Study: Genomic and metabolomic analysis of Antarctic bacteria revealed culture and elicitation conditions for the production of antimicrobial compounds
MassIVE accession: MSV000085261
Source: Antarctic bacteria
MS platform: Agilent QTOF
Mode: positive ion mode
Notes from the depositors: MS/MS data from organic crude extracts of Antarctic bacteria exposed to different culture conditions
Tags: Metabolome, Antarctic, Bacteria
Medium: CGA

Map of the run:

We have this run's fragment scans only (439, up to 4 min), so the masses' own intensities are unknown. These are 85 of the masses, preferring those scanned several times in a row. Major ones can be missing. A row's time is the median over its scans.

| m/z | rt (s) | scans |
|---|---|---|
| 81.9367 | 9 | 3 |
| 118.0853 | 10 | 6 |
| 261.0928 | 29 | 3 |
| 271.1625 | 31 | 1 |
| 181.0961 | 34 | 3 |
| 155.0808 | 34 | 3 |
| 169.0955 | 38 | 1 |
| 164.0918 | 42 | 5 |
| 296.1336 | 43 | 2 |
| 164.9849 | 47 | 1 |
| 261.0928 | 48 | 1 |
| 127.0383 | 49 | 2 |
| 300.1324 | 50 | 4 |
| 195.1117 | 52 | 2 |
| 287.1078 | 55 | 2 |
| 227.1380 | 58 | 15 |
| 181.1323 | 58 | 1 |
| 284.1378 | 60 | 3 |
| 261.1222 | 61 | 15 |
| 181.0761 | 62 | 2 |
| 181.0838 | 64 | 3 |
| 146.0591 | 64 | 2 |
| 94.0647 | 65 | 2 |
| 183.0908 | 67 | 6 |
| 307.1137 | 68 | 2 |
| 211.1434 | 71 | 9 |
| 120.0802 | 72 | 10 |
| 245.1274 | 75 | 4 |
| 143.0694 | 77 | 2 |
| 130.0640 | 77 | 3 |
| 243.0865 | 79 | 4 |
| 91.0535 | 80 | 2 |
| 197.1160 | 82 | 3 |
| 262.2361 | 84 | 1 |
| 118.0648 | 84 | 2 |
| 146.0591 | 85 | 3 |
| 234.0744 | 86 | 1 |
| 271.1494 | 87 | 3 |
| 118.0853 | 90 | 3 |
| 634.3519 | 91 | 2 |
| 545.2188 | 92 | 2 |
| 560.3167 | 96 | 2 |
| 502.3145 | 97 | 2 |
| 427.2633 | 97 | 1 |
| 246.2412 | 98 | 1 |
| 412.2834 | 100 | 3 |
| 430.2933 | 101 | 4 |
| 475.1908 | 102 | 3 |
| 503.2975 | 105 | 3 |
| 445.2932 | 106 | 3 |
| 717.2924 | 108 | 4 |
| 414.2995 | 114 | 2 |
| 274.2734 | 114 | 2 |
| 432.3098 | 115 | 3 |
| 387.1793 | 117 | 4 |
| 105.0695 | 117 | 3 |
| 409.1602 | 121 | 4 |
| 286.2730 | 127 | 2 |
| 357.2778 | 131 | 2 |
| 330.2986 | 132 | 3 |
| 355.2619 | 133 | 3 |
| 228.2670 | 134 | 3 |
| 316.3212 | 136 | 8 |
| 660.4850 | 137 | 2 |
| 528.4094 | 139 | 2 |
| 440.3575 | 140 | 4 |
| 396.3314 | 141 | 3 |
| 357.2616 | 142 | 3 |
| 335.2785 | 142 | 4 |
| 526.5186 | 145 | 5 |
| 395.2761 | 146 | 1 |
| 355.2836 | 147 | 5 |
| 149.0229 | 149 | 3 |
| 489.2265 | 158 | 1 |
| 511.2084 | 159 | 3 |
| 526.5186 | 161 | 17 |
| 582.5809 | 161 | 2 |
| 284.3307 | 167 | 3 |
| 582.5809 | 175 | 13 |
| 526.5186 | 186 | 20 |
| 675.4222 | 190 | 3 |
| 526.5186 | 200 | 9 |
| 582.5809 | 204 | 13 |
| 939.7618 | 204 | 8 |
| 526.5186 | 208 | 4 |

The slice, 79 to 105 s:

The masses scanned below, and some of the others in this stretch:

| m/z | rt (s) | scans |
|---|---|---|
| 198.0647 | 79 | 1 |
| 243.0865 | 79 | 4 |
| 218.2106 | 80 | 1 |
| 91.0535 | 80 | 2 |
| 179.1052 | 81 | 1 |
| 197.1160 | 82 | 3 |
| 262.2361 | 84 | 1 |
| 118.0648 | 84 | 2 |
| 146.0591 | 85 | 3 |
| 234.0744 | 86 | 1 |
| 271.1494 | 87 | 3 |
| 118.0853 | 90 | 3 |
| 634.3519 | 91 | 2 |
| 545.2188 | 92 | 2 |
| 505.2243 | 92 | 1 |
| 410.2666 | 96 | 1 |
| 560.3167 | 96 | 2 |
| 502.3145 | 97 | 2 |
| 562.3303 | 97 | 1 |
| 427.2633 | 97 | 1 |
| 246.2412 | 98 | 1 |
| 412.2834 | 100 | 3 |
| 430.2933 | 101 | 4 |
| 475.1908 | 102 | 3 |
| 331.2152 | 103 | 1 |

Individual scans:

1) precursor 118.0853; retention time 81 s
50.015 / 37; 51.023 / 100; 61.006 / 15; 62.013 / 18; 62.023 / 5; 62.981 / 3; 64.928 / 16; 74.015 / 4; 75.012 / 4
Tentative composition C5H12NO2+. (p = 0.67).
Annotated peaks: 51.023: C4H3+; 62.023: CH4NO2+ (loss of C4H8)

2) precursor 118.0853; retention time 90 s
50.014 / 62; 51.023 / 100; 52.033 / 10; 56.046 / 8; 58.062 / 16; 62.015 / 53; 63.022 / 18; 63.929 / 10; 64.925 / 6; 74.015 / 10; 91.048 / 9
Tentative composition C5H12NO2+. (p = 0.67). Likely class: Carboxylic acids and derivatives.
Annotated peaks: 51.023: C4H3+

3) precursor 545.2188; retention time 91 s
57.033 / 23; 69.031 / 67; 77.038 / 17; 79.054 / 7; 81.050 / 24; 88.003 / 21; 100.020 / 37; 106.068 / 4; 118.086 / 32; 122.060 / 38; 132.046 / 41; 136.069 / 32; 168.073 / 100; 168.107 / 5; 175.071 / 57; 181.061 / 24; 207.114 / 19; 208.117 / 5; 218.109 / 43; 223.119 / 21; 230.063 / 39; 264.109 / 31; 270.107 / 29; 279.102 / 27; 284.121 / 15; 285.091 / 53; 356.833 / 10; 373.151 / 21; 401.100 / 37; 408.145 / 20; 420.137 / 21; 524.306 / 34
Low-mass fragments fit 118.086 C5H12NO2+, 57.033 C3H5O+.

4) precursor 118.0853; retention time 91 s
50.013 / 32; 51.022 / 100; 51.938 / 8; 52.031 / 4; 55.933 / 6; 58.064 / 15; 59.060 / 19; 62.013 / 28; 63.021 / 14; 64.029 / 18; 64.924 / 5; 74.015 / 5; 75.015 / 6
Tentative composition C5H12NO2+. (p = 0.67).
Annotated peaks: 51.022: C4H3+; 58.064: C3H8N+ (loss of C2H4O2)

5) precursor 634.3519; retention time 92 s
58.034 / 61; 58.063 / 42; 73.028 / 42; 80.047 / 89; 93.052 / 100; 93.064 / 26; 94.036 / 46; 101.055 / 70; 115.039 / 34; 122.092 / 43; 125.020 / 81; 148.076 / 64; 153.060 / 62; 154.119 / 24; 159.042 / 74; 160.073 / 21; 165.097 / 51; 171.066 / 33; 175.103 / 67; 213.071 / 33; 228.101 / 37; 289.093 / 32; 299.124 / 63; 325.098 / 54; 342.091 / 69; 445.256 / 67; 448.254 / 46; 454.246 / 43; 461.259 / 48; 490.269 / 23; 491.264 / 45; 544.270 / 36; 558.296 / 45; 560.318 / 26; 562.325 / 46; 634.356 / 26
Low-mass fragments fit 73.028 C3H5O2+.

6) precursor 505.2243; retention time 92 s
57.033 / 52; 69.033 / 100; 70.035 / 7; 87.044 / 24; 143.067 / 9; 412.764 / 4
Low-mass fragments fit 87.044 C4H7O2+, 57.033 C3H5O+.

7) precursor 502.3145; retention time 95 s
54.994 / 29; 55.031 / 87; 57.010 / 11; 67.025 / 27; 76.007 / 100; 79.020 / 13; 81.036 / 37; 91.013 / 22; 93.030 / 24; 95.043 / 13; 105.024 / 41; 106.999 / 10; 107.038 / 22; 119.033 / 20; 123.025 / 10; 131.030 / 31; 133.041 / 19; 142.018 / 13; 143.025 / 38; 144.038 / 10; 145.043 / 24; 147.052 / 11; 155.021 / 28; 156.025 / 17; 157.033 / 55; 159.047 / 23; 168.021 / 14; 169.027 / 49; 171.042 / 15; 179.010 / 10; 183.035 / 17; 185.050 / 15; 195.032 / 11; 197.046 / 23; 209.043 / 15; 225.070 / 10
Tentative composition C29H44NO6+. This scan alone may not settle the call. Some main peaks are unassigned, so the spectrum may be mixed.

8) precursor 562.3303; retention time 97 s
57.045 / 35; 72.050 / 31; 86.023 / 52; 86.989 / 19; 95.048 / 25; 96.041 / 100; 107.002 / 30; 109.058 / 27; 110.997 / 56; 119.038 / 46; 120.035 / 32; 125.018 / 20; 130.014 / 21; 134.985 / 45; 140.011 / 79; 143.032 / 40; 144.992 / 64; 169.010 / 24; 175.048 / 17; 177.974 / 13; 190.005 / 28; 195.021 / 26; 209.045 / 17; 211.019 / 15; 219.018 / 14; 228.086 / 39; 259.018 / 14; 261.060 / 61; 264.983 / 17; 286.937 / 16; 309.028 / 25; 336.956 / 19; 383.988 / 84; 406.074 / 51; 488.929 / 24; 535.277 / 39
Low-mass fragments fit 86.023 C3H4NO2+, 57.045 C2H5N2+.

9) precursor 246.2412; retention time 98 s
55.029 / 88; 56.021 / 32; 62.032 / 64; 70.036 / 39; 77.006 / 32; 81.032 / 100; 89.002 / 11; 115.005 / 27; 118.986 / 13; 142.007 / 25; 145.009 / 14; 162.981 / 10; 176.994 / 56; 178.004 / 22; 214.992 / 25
Ion formula C14H32NO2+; adduct and structure open. This scan alone may not settle the call. Some main peaks are unassigned, so the spectrum may be mixed.

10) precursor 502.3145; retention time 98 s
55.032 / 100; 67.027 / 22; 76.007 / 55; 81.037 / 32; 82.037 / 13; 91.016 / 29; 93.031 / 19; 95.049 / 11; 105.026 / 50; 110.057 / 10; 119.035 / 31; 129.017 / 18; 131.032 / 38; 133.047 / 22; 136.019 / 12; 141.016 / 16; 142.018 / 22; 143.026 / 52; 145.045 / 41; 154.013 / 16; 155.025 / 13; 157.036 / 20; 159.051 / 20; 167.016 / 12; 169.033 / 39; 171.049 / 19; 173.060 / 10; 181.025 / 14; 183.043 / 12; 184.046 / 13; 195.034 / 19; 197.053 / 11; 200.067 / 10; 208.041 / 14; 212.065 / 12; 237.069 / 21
Tentative composition C29H44NO6+. This scan alone may not settle the call. Some main peaks are unassigned, so the spectrum may be mixed.

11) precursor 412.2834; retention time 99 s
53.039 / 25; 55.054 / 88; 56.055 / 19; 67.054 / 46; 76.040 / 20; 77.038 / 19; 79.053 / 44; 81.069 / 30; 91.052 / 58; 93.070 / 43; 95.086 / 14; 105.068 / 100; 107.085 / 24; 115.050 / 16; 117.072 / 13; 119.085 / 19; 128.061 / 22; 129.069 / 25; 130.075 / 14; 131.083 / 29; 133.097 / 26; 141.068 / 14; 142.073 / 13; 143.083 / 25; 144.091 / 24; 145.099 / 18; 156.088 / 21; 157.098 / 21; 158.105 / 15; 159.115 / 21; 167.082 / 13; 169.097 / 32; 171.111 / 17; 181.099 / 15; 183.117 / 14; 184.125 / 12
Tentative composition C26H38NO3+. This ion alone may not settle the call. (p = 0.65).
Annotated peaks: 53.039: C4H5+; 55.054: C4H7+; 67.054: C5H7+; 76.040: C2H6NO2+; 77.038: C6H5+; 79.053: C6H7+; 81.069: C6H9+; 91.052: C7H7+; 93.070: C7H9+; 95.086: C7H11+; 107.085: C8H11+; 119.085: C9H11+; 129.069: C10H9+; 141.068: C11H9+; 183.117: C14H15+

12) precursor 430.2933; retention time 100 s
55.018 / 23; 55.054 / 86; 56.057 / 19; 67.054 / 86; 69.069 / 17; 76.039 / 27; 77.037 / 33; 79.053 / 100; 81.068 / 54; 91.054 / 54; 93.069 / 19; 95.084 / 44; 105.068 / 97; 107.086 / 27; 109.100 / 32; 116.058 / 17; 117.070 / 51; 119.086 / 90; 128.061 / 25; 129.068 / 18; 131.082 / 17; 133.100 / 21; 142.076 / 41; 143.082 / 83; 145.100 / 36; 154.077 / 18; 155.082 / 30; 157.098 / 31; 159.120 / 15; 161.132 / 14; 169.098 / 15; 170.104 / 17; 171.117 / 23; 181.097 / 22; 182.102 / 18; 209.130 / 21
Tentative composition C26H40NO4+. (p = 0.79).
Annotated peaks: 55.018: C3H3O+; 55.054: C4H7+; 67.054: C5H7+; 69.069: C5H9+; 76.039: C2H6NO2+; 77.037: C6H5+; 79.053: C6H7+; 81.068: C6H9+; 91.054: C7H7+; 93.069: C7H9+; 95.084: C7H11+; 105.068: C8H9+; 107.086: C8H11+; 109.100: C8H13+; 117.070: C9H9+; 119.086: C9H11+; 129.068: C10H9+; 133.100: C10H13+; 145.100: C11H13+; 161.132: C12H17+; 171.117: C13H15+

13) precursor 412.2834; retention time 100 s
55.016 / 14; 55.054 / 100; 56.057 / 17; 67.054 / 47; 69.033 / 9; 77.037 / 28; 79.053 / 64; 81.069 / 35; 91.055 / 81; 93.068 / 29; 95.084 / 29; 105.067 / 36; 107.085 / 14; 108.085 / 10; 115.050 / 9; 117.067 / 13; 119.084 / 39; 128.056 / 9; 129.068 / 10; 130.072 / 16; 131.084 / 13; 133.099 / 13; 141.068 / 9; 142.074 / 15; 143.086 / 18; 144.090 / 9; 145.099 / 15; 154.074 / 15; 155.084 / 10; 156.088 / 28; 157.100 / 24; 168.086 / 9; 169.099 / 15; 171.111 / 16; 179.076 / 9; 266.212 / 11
Tentative composition C26H38NO3+. This ion alone may not settle the call. (p = 0.68).
Annotated peaks: 55.016: C3H3O+; 55.054: C4H7+; 67.054: C5H7+; 69.033: C4H5O+; 77.037: C6H5+; 79.053: C6H7+; 81.069: C6H9+; 91.055: C7H7+; 93.068: C7H9+; 95.084: C7H11+; 107.085: C8H11+; 119.084: C9H11+; 129.068: C10H9+; 131.084: C10H11+; 143.086: C11H11+; 145.099: C11H13+; 155.084: C12H11+; 157.100: C12H13+; 169.099: C13H13+; 266.212: C16H28NO2+ (loss of C10H10O)

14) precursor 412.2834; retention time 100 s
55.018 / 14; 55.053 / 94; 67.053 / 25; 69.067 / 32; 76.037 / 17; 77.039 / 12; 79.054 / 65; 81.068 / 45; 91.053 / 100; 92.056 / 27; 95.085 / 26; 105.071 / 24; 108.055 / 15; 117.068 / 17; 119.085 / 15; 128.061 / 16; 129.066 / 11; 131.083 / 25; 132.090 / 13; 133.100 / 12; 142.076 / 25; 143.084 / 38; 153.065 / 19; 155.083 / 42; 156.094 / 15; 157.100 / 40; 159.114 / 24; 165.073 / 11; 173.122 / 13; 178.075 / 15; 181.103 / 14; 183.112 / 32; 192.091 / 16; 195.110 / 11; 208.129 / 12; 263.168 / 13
Tentative composition C26H38NO3+. This ion alone may not settle the call. (p = 0.73).
Annotated peaks: 55.018: C3H3O+; 55.053: C4H7+; 67.053: C5H7+; 77.039: C6H5+; 79.054: C6H7+; 81.068: C6H9+; 91.053: C7H7+; 95.085: C7H11+; 117.068: C9H9+; 119.085: C9H11+; 133.100: C10H13+; 143.084: C11H11+; 157.100: C12H13+

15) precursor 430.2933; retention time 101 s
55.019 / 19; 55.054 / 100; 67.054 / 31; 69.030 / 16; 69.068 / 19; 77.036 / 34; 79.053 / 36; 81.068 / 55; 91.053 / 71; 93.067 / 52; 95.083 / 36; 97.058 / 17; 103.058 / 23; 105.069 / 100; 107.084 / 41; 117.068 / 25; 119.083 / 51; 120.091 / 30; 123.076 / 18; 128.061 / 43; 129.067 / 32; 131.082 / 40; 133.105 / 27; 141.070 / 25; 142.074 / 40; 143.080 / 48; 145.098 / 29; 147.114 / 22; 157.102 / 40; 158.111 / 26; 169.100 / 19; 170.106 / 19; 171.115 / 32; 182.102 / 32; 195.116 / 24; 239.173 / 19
Tentative composition C26H40NO4+. This ion alone may not settle the call. Some main peaks are unassigned, so the spectrum may be mixed.

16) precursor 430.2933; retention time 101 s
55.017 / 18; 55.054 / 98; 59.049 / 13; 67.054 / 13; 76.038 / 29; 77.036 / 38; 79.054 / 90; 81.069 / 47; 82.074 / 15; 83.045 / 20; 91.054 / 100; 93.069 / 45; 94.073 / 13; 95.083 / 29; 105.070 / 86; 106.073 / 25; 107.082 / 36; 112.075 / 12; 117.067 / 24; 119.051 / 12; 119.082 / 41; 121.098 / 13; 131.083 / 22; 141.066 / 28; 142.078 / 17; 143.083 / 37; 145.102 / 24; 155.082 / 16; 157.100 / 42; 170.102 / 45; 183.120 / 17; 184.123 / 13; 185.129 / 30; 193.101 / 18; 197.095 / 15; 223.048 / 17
Tentative composition C26H40NO4+. (p = 0.79).
Annotated peaks: 55.017: C3H3O+; 55.054: C4H7+; 59.049: C3H7O+; 67.054: C5H7+; 76.038: C2H6NO2+; 79.054: C6H7+; 81.069: C6H9+; 91.054: C7H7+; 93.069: C7H9+; 105.070: C8H9+; 112.075: C6H10NO+; 145.102: C11H13+; 157.100: C12H13+; 193.101: C15H13+; 197.095: C14H13O+

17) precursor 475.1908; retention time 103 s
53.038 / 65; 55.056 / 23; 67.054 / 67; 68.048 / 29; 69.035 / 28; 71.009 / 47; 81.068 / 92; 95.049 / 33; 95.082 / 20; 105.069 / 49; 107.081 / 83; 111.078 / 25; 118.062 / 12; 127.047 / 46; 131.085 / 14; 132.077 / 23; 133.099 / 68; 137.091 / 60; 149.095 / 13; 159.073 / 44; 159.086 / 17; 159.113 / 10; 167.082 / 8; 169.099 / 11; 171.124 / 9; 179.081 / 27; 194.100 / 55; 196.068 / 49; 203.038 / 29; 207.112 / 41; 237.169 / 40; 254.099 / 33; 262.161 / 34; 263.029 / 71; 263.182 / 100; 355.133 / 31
Low-mass fragments fit 131.085 C10H11+, 69.035 C4H5O+, 67.054 C5H7+.

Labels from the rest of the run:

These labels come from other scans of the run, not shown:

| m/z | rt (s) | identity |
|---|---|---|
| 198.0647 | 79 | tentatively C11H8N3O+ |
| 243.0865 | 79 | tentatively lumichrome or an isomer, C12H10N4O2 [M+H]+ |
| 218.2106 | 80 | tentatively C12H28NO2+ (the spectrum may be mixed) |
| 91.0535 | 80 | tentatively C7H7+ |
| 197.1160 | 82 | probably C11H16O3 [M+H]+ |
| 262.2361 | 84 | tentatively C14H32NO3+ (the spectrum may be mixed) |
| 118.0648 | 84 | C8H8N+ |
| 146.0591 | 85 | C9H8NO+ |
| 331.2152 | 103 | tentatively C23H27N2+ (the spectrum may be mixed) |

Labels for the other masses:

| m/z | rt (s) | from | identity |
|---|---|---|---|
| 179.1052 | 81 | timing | probably [M+H-H2O]+ of the molecule that gives 197.1160 (C11H16O3) |
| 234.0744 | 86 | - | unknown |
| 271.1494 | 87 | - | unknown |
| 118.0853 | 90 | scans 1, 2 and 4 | tentatively C5H12NO2+ |
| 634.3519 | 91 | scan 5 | unknown |
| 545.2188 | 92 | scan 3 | unknown |
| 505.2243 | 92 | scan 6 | unknown |
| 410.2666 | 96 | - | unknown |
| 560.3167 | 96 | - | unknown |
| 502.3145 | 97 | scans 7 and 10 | tentatively C29H44NO6+ (the spectrum may be mixed) |
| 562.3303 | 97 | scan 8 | unknown |
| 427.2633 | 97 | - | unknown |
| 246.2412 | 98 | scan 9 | probably C14H32NO2+ (the spectrum may be mixed) |
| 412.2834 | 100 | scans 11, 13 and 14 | tentatively C26H38NO3+ |
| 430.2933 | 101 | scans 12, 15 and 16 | tentatively C26H40NO4+ |
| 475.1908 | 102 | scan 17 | unknown |

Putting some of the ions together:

- At 82 s, 2 masses probably come from one molecule, C11H16O3: 197.1160 [M+H]+ and 179.1052 [M+H-H2O]+.